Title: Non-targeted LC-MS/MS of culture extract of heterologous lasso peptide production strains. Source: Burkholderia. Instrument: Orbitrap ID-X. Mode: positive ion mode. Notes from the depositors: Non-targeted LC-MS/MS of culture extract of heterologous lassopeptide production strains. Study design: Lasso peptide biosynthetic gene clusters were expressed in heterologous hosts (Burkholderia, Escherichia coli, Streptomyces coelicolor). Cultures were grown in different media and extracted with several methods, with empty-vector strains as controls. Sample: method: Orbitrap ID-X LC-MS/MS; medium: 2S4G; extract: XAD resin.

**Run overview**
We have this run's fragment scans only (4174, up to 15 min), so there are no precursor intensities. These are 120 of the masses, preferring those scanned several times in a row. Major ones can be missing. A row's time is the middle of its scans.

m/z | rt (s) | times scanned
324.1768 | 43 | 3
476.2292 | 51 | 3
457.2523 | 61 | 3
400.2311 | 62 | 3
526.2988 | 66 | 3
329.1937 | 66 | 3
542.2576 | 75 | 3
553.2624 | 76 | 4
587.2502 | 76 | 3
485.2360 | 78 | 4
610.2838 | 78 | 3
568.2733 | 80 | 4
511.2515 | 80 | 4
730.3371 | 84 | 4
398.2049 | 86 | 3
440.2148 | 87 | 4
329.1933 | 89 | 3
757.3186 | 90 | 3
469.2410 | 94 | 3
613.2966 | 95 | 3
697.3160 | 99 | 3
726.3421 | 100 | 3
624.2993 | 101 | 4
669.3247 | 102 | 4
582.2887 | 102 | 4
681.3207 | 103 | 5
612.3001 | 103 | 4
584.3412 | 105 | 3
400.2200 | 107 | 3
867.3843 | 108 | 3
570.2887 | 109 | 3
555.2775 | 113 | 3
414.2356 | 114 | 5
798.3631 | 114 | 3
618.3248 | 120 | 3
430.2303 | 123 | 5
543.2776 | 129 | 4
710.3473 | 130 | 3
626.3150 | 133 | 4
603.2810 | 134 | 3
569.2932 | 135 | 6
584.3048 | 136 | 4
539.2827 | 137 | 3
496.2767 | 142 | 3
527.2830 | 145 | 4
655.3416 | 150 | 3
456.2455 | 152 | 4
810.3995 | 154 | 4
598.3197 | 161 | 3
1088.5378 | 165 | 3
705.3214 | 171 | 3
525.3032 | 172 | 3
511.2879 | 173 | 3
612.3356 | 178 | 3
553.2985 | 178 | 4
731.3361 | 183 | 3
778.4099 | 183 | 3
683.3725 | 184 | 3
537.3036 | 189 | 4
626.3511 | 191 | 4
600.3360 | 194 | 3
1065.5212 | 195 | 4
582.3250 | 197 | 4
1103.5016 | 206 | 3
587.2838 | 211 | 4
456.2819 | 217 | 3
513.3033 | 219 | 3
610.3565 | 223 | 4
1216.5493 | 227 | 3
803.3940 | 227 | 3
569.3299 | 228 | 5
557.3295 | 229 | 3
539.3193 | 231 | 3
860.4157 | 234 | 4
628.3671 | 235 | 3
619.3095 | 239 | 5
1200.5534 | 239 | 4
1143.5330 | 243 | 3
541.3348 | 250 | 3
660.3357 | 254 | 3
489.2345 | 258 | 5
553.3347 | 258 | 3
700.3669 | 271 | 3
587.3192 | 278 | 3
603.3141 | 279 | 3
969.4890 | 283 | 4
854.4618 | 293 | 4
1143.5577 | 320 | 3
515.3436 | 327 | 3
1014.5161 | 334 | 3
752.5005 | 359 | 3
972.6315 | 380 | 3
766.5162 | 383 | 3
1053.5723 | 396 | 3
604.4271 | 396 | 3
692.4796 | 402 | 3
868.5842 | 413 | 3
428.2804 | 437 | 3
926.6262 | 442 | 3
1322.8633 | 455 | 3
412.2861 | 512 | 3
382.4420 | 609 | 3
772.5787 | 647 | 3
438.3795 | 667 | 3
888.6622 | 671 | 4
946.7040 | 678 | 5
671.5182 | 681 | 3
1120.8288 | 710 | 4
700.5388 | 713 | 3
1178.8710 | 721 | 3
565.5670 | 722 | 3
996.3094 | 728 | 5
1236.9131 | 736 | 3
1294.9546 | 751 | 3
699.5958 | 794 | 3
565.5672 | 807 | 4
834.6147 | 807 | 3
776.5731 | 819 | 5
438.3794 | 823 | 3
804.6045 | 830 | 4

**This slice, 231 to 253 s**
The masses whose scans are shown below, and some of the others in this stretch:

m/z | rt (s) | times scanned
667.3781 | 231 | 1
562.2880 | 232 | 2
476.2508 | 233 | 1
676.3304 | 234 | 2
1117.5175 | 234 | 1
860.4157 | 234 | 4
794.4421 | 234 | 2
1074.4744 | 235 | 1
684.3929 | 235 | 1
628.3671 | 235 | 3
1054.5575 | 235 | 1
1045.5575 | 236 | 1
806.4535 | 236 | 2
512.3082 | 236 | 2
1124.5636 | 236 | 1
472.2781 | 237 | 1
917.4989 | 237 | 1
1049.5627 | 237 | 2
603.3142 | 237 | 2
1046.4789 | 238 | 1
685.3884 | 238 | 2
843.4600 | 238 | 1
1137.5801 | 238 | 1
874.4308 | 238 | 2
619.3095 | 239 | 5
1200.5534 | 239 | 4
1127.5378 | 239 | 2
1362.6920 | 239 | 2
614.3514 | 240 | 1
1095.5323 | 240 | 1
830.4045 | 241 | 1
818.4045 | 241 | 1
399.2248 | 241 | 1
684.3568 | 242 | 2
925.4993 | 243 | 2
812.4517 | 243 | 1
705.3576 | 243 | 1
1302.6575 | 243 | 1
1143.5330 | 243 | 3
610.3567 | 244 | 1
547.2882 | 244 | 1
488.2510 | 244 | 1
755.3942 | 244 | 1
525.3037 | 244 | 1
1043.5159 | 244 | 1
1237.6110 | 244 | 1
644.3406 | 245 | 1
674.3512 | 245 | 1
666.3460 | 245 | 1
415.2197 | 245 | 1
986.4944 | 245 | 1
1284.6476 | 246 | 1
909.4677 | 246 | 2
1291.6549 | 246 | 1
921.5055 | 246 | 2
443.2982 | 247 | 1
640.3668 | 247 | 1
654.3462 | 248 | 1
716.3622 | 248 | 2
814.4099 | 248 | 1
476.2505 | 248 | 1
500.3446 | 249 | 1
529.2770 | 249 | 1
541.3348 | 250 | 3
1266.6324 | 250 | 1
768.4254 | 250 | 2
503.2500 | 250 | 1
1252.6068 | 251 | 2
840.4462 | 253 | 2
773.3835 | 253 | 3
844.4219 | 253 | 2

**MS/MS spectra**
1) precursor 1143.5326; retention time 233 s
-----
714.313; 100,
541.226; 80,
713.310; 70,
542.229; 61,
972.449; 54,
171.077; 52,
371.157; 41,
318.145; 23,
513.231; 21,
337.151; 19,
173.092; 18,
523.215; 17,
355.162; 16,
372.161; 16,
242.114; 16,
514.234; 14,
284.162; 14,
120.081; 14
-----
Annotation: By mass alone: 173.092 C7H13N2O3+, 171.077 C7H11N2O3+, 120.081 C8H10N+. No formula scored well. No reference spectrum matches.

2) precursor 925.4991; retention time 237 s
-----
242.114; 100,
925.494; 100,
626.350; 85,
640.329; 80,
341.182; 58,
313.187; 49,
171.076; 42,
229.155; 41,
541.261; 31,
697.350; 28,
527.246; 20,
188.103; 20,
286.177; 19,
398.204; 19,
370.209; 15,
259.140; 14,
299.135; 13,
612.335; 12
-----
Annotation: By mass alone: 171.076 C7H11N2O3+. No formula scored well. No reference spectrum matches.

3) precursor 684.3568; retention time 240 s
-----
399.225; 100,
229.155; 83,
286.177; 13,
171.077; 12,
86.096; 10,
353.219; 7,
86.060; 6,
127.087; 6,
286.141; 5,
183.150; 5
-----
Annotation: C30H50N7O11+; most likely C30H49N7O11 as [M+H]+. No structure assigned. This scan alone may not settle the call. (p = 0.79).
Peaks:
86.060 C4H8NO+
86.096 C5H12N+
171.077 C7H11N2O3+
183.150 C10H19N2O+
229.155 C11H21N2O3+
353.219 C17H29N4O4+
399.225 C18H31N4O6+

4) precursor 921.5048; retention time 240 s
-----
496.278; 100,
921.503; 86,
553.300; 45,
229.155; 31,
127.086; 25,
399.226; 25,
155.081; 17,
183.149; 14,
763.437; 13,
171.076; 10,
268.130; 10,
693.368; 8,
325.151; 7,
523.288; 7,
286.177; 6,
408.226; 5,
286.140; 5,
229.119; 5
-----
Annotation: By mass alone: 171.076 C7H11N2O3+. No formula scored well. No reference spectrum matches.

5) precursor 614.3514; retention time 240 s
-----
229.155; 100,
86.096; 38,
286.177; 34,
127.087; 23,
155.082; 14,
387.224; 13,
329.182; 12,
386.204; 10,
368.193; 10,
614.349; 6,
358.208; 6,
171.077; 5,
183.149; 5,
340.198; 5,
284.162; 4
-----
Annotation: Ion formula probably C27H48N7O9+. This scan alone may not settle the call. (p = 0.75).
Peaks:
86.096 C5H12N+
171.077 C7H11N2O3+
183.149 C10H19N2O+
229.155 C11H21N2O3+
329.182 C14H25N4O5+
386.204 C16H28N5O6+
387.224 C17H31N4O6+
614.349 C27H48N7O9+ precursor

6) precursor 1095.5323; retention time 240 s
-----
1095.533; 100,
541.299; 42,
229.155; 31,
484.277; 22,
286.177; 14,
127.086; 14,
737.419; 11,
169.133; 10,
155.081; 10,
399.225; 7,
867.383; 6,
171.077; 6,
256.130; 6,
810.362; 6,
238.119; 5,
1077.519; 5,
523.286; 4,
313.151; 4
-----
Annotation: Losses from the precursor: H2O to 1077.519. By mass alone: 171.077 C7H11N2O3+, 169.133 C9H17N2O+. No formula scored well. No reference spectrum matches.

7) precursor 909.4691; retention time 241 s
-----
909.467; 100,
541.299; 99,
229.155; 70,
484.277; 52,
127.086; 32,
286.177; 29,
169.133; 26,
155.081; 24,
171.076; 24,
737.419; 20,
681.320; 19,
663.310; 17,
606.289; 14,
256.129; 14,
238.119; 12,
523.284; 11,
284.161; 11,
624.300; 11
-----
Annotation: By mass alone: 171.076 C7H11N2O3+, 169.133 C9H17N2O+. No formula scored well. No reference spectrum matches.

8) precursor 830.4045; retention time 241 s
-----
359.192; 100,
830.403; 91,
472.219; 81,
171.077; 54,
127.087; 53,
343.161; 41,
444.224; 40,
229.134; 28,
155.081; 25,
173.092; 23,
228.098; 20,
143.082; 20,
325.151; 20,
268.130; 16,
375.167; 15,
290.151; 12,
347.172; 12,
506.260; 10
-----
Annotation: By mass alone: 173.092 C7H13N2O3+, 171.077 C7H11N2O3+, 143.082 C6H11N2O2+. No formula scored well. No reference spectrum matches.

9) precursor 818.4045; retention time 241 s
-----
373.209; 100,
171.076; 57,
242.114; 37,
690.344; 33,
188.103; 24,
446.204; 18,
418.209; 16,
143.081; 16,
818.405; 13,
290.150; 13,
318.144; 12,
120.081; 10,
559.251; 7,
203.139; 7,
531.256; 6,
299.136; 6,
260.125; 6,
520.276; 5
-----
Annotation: By mass alone: 171.076 C7H11N2O3+, 143.081 C6H11N2O2+, 120.081 C8H10N+. No formula scored well. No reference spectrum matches.

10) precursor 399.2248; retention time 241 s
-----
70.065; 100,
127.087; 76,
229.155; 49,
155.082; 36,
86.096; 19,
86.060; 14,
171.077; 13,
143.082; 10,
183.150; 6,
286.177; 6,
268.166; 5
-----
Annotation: C18H31N4O6+; most likely C18H30N4O6 as [M+H]+. No structure assigned. (p = 0.99).
Peaks:
70.065 C4H8N+
86.060 C4H8NO+
86.096 C5H12N+
143.082 C6H11N2O2+
171.077 C7H11N2O3+
183.150 C10H19N2O+
229.155 C11H21N2O3+
268.166 C13H22N3O3+
286.177 C13H24N3O4+

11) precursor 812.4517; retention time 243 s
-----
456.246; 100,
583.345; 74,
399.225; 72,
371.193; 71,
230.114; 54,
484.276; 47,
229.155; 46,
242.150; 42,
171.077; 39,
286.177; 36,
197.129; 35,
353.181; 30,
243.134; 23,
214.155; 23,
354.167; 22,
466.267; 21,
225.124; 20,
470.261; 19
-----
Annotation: Ion formula probably C36H62N9O12+. This scan alone may not settle the call. (p = 0.72).
Peaks:
171.077 C7H11N2O3+
197.129 C10H17N2O2+
214.155 C10H20N3O2+
225.124 C11H17N2O3+
229.155 C11H21N2O3+
230.114 C9H16N3O4+
242.150 C11H20N3O3+

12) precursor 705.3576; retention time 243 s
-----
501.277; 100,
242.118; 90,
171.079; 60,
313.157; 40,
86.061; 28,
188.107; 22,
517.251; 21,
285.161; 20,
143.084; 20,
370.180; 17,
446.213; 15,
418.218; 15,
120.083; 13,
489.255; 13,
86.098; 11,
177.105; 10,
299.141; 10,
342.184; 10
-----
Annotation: Ion formula probably C32H49N8O10+. This scan alone may not settle the call. (p = 0.80).
Peaks:
171.079 C10H9N3+•
188.107 C12H14NO+
242.118 C15H16NO2+
370.180 C25H24NO2+
446.213 C19H32N3O9+

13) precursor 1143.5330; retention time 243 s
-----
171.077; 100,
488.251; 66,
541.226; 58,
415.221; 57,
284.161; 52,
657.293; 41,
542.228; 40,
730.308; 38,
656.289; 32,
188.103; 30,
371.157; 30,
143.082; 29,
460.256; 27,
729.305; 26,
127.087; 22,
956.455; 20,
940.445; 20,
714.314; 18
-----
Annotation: By mass alone: 171.077 C7H11N2O3+, 143.082 C6H11N2O2+. No formula scored well. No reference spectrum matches.

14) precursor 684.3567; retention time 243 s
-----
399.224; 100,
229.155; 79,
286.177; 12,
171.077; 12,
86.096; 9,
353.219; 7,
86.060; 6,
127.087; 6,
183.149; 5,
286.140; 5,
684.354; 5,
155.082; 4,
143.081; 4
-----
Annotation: C30H50N7O11+; most likely C30H49N7O11 as [M+H]+. No structure assigned. This scan alone may not settle the call. (p = 0.81).
Peaks:
86.060 C4H8NO+
86.096 C5H12N+
143.081 C6H11N2O2+
171.077 C7H11N2O3+
183.149 C10H19N2O+
229.155 C11H21N2O3+
684.354 C30H50N7O11+ precursor

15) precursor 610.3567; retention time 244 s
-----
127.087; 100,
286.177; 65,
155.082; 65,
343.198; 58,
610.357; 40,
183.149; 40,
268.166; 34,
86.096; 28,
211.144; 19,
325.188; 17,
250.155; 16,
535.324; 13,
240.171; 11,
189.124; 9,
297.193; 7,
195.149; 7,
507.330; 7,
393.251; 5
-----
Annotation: C28H48N7O8+; most likely C28H47N7O8 as [M+H]+. No structure assigned. (p = 0.97). Class: Polypeptides.
Peaks:
86.096 C5H12N+
183.149 C10H19N2O+
189.124 C8H17N2O3+
195.149 C11H19N2O+
211.144 C11H19N2O2+
240.171 C12H22N3O2+
250.155 C13H20N3O2+
268.166 C13H22N3O3+
297.193 C14H25N4O3+
325.188 C15H25N4O4+
343.198 C15H27N4O5+
393.251 C20H33N4O4+
507.330 C25H43N6O5+
535.324 C26H43N6O6+ loss of C2H5NO2
610.357 C28H48N7O8+ precursor

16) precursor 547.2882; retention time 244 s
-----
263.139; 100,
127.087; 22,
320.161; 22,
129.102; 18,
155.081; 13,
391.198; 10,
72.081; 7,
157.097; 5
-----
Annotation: C26H39N6O7+; most likely C26H38N6O7 as [M+H]+. No structure assigned. (p = 0.99). Class: Polypeptides.
Peaks:
72.081 C4H10N+
129.102 C6H13N2O+
157.097 C7H13N2O2+
263.139 C14H19N2O3+
320.161 C16H22N3O4+
391.198 C19H27N4O5+

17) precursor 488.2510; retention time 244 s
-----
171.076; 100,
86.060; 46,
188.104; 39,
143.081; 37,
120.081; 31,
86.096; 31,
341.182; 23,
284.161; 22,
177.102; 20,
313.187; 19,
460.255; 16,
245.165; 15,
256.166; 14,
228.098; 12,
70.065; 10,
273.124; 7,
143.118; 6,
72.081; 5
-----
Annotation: C24H34N5O6+; most likely C24H33N5O6 as [M+H]+. No structure assigned. (p = 0.99). Class: Carboxylic acids and derivatives.
Peaks:
70.065 C4H8N+
72.081 C4H10N+
86.060 C4H8NO+
86.096 C5H12N+
120.081 C8H10N+
143.081 C6H11N2O2+
143.118 C7H15N2O+
171.076 C7H11N2O3+
177.102 C10H13N2O+
188.104 C7H14N3O3+
228.098 C9H14N3O4+
245.165 C15H21N2O+
256.166 C12H22N3O3+
273.124 C15H17N2O3+
284.161 C13H22N3O4+
313.187 C14H25N4O4+
341.182 C15H25N4O5+
460.255 C23H34N5O5+ loss of CO
Chance of each structure for C24H33N5O6 [M+H]+:
9% CC(C)CC1NC(=O)CNC(=O)C2CC(O)CN2C(=O)C(Cc2ccccc2)NC(=O)CNC1=O (in silico)
6% CCC(C)C1NC(=O)CNC(=O)C2CC(O)CN2C(=O)C(Cc2ccccc2)NC(=O)CNC1=O (in silico)
85% other

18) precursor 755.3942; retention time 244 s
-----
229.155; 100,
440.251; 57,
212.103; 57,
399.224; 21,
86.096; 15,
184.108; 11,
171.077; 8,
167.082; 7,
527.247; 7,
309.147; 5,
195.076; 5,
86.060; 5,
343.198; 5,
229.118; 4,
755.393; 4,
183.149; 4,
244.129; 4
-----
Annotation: C33H55N8O12+; most likely C33H54N8O12 as [M+H]+. No structure assigned. (p = 0.95).
Peaks:
86.060 C4H8NO+
86.096 C5H12N+
167.082 C8H11N2O2+
171.077 C7H11N2O3+
183.149 C10H19N2O+
184.108 C8H14N3O2+
195.076 C9H11N2O3+
212.103 C9H14N3O3+
229.118 C10H17N2O4+
229.155 C11H21N2O3+
244.129 C10H18N3O4+
309.147 C16H17N6O+
755.393 C33H55N8O12+ precursor

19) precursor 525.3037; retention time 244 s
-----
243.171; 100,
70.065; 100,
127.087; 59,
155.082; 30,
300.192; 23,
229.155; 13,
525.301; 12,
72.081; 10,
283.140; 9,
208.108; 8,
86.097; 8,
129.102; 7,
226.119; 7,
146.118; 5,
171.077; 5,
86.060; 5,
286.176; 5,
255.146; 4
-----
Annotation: Ion formula probably C24H41N6O7+. (p = 0.66).
Peaks:
70.065 C4H8N+
72.081 C4H10N+
86.060 C4H8NO+
86.097 C5H12N+
129.102 C6H13N2O+
146.118 C7H16NO2+
171.077 C7H11N2O3+
208.108 C10H14N3O2+
226.119 C10H16N3O3+
229.155 C11H21N2O3+
243.171 C12H23N2O3+
255.146 C11H19N4O3+
283.140 C12H19N4O4+
286.176 C13H24N3O4+
300.192 C14H26N3O4+
525.301 C24H41N6O7+ precursor

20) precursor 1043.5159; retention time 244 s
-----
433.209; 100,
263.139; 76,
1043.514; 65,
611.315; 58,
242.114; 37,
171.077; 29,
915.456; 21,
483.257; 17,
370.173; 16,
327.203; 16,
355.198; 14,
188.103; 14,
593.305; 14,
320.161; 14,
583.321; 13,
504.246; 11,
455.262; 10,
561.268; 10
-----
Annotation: By mass alone: 171.077 C7H11N2O3+. No formula scored well. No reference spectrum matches.

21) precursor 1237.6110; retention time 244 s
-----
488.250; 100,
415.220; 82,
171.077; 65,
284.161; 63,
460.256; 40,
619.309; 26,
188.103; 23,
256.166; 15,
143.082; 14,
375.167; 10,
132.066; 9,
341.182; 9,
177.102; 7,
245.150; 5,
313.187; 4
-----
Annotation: C58H85N12O18+; most likely C29H42N6O9 as [2M+H]+. No structure assigned. Another ion of the same compound would help confirm this. (p = 0.89).
Peaks:
132.066 C5H10NO3+
143.082 C6H11N2O2+
171.077 C7H11N2O3+
177.102 C10H13N2O+
188.103 C7H14N3O3+
245.150 C11H21N2O4+
256.166 C12H22N3O3+

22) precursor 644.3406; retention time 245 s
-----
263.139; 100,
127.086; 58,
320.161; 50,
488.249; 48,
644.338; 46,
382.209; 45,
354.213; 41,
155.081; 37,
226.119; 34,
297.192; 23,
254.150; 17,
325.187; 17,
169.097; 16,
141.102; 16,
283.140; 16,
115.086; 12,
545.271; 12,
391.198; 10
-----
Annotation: C31H46N7O8+; most likely C31H45N7O8 as [M+H]+. No structure assigned. (p = 0.96). Class: Polypeptides.
Peaks:
115.086 C5H11N2O+
141.102 C7H13N2O+
169.097 C8H13N2O2+
226.119 C10H16N3O3+
254.150 C12H20N3O3+
263.139 C14H19N2O3+
283.140 C12H19N4O4+
320.161 C16H22N3O4+
382.209 C17H28N5O5+
391.198 C19H27N4O5+
488.249 C24H34N5O6+
545.271 C26H37N6O7+ loss of C5H9NO
644.338 C31H46N7O8+ precursor
Chance of each structure for C31H45N7O8 [M+H]+:
19% CC(NC(=O)C1CCCN1C(=O)CNC(=O)C(N)C(C)C)C(=O)NCC(=O)N1CCCC1C(=O)NC(Cc1ccccc1)C(=O)O (in silico)
81% other

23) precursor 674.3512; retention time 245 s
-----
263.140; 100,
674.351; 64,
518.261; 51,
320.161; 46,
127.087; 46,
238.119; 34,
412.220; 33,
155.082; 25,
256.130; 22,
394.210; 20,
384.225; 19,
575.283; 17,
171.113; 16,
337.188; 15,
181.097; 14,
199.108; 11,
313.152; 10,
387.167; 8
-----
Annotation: C32H48N7O9+; most likely C32H47N7O9 as [M+H]+. No structure assigned. (p = 0.94). Class: Polypeptides.
Peaks:
171.113 C8H15N2O2+
181.097 C9H13N2O2+
199.108 C9H15N2O3+
238.119 C11H16N3O3+
263.140 C14H19N2O3+
313.152 C13H21N4O5+
337.188 C16H25N4O4+
384.225 C17H30N5O5+
387.167 C19H23N4O5+
412.220 C18H30N5O6+
518.261 C25H36N5O7+
575.283 C27H39N6O8+ loss of C5H9NO
674.351 C32H48N7O9+ precursor
Chance of each structure for C32H47N7O9 [M+H]+:
17% CC(C)C(N)C(=O)NCC(=O)N1CCCC1C(=O)NC(C(=O)NCC(=O)N1CCCC1C(=O)NC(Cc1ccccc1)C(=O)O)C(C)O (in silico)
83% other

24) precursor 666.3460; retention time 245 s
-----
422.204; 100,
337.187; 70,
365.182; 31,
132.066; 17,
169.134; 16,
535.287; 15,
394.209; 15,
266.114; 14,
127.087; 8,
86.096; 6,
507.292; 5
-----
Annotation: By mass alone: 169.134 C9H17N2O+, 132.066 C5H10NO3+, 86.096 C5H12N+. No formula scored well. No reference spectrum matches.

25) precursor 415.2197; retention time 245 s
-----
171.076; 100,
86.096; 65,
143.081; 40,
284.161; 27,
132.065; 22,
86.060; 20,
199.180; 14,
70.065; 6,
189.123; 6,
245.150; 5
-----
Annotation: C18H31N4O7+; most likely C18H30N4O7 as [M+H]+. No structure assigned. (p = 0.97). Class: Carboxylic acids and derivatives.
Peaks:
70.065 C4H8N+
86.060 C4H8NO+
86.096 C5H12N+
132.065 C5H10NO3+
143.081 C6H11N2O2+
171.076 C7H11N2O3+
189.123 C8H17N2O3+
199.180 C11H23N2O+
245.150 C11H21N2O4+
284.161 C13H22N3O4+
Chance of each structure for C18H30N4O7 [M+H]+:
7% CC(C)CC(NC(=O)CNC(=O)C1CC(O)CN1)C(=O)N1CC(O)CC1C(=O)O (in silico)
3% CC(=O)NC(C)C(=O)NCC(=O)NC(CC(C)C)C(=O)N1CC(O)CC1C(=O)O (in silico)
90% other

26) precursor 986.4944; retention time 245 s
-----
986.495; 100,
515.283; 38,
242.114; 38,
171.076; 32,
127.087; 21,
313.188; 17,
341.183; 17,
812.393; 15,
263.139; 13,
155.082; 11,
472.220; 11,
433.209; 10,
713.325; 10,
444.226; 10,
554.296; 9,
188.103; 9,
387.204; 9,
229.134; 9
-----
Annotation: Ion formula probably C45H73KN9O13+. Another ion of the same compound would help confirm this. (p = 0.57).
Peaks:
188.103 C7H14N3O3+
229.134 C14H17N2O+
242.114 C10H16N3O4+
986.495 C45H73KN9O13+ precursor

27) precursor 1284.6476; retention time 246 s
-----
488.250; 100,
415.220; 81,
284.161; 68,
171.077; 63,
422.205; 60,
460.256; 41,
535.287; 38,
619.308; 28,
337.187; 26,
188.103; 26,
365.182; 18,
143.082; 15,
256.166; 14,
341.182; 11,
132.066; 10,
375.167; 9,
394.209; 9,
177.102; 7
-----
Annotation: By mass alone: 171.077 C7H11N2O3+, 143.082 C6H11N2O2+, 132.066 C5H10NO3+. No formula scored well. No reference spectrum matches.

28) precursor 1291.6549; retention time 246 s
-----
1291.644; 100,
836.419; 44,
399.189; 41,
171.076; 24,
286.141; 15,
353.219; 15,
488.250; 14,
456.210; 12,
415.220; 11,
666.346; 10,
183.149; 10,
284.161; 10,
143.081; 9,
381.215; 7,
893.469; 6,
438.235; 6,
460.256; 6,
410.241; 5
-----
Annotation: Ion formula probably C60H92N12NaO18+. Another ion of the same compound would help confirm this. (p = 0.74).
Peaks:
143.081 C6H11N2O2+
171.076 C7H11N2O3+
183.149 C10H19N2O+
1291.644 C60H92N12NaO18+ precursor

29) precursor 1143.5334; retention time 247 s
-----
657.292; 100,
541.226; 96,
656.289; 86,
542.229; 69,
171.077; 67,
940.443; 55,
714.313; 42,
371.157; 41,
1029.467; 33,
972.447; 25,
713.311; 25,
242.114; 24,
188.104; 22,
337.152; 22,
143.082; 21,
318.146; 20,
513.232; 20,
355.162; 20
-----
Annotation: By mass alone: 171.077 C7H11N2O3+, 143.082 C6H11N2O2+. No formula scored well. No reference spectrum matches.

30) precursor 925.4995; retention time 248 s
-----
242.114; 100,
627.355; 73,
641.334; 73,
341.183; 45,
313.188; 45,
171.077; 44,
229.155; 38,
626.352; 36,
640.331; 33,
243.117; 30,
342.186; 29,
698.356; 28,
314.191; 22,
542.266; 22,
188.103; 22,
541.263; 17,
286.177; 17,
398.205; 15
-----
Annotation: By mass alone: 171.077 C7H11N2O3+. No formula scored well. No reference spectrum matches.

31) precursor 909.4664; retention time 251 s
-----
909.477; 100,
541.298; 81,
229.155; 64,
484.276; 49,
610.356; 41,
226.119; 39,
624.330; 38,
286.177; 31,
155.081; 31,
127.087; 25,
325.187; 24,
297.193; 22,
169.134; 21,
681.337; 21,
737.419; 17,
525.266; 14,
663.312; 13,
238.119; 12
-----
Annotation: By mass alone: 169.134 C9H17N2O+. No formula scored well. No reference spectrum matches.

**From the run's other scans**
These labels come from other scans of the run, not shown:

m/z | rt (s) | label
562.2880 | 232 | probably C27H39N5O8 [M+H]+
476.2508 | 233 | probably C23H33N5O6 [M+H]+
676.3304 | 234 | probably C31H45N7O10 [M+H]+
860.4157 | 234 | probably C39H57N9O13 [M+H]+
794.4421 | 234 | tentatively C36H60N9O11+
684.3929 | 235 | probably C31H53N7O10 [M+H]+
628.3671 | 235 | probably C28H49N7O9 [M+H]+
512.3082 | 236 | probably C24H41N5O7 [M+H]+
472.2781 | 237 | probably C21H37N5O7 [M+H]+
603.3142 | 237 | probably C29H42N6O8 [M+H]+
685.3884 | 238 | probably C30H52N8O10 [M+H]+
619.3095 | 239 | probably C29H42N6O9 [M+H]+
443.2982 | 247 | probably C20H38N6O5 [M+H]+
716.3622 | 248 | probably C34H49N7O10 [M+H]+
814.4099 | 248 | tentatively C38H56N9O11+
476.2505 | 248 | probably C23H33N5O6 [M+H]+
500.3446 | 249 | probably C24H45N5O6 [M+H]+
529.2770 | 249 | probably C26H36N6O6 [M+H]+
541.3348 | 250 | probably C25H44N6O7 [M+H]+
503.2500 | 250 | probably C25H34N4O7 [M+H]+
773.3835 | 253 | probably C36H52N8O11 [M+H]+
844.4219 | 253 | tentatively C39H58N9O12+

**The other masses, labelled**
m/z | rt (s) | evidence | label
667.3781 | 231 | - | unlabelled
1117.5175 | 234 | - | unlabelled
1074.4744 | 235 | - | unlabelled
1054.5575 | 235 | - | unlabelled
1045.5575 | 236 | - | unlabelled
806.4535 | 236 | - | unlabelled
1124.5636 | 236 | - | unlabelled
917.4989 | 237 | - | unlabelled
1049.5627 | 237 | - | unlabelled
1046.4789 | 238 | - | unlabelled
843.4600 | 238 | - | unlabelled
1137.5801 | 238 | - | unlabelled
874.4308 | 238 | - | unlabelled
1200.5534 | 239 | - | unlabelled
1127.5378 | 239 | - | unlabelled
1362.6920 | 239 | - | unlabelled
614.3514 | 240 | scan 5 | tentatively C27H48N7O9+
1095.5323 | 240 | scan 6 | unlabelled
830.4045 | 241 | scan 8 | unlabelled
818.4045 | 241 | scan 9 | unlabelled
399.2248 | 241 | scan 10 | probably C18H30N4O6 [M+H]+
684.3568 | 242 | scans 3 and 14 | probably C30H49N7O11 [M+H]+
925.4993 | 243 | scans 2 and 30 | unlabelled
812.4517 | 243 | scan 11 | tentatively C36H62N9O12+
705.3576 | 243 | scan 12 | tentatively C32H49N8O10+
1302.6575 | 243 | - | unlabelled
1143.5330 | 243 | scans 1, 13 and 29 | unlabelled
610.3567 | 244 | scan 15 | probably C28H47N7O8 [M+H]+
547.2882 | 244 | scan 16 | probably C26H38N6O7 [M+H]+
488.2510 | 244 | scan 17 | probably C24H33N5O6 [M+H]+
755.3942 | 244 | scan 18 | probably C33H54N8O12 [M+H]+
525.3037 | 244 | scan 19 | tentatively C24H41N6O7+
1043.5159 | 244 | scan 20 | unlabelled
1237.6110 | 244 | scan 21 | probably C29H42N6O9 [2M+H]+
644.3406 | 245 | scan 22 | probably C31H45N7O8 [M+H]+
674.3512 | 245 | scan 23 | probably C32H47N7O9 [M+H]+
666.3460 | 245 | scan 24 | unlabelled
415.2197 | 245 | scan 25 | probably C18H30N4O7 [M+H]+
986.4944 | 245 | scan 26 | tentatively C45H73KN9O13+
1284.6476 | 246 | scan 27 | unlabelled
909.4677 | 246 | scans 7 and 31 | unlabelled
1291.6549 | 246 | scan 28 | tentatively C60H92N12NaO18+
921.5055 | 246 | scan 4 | unlabelled
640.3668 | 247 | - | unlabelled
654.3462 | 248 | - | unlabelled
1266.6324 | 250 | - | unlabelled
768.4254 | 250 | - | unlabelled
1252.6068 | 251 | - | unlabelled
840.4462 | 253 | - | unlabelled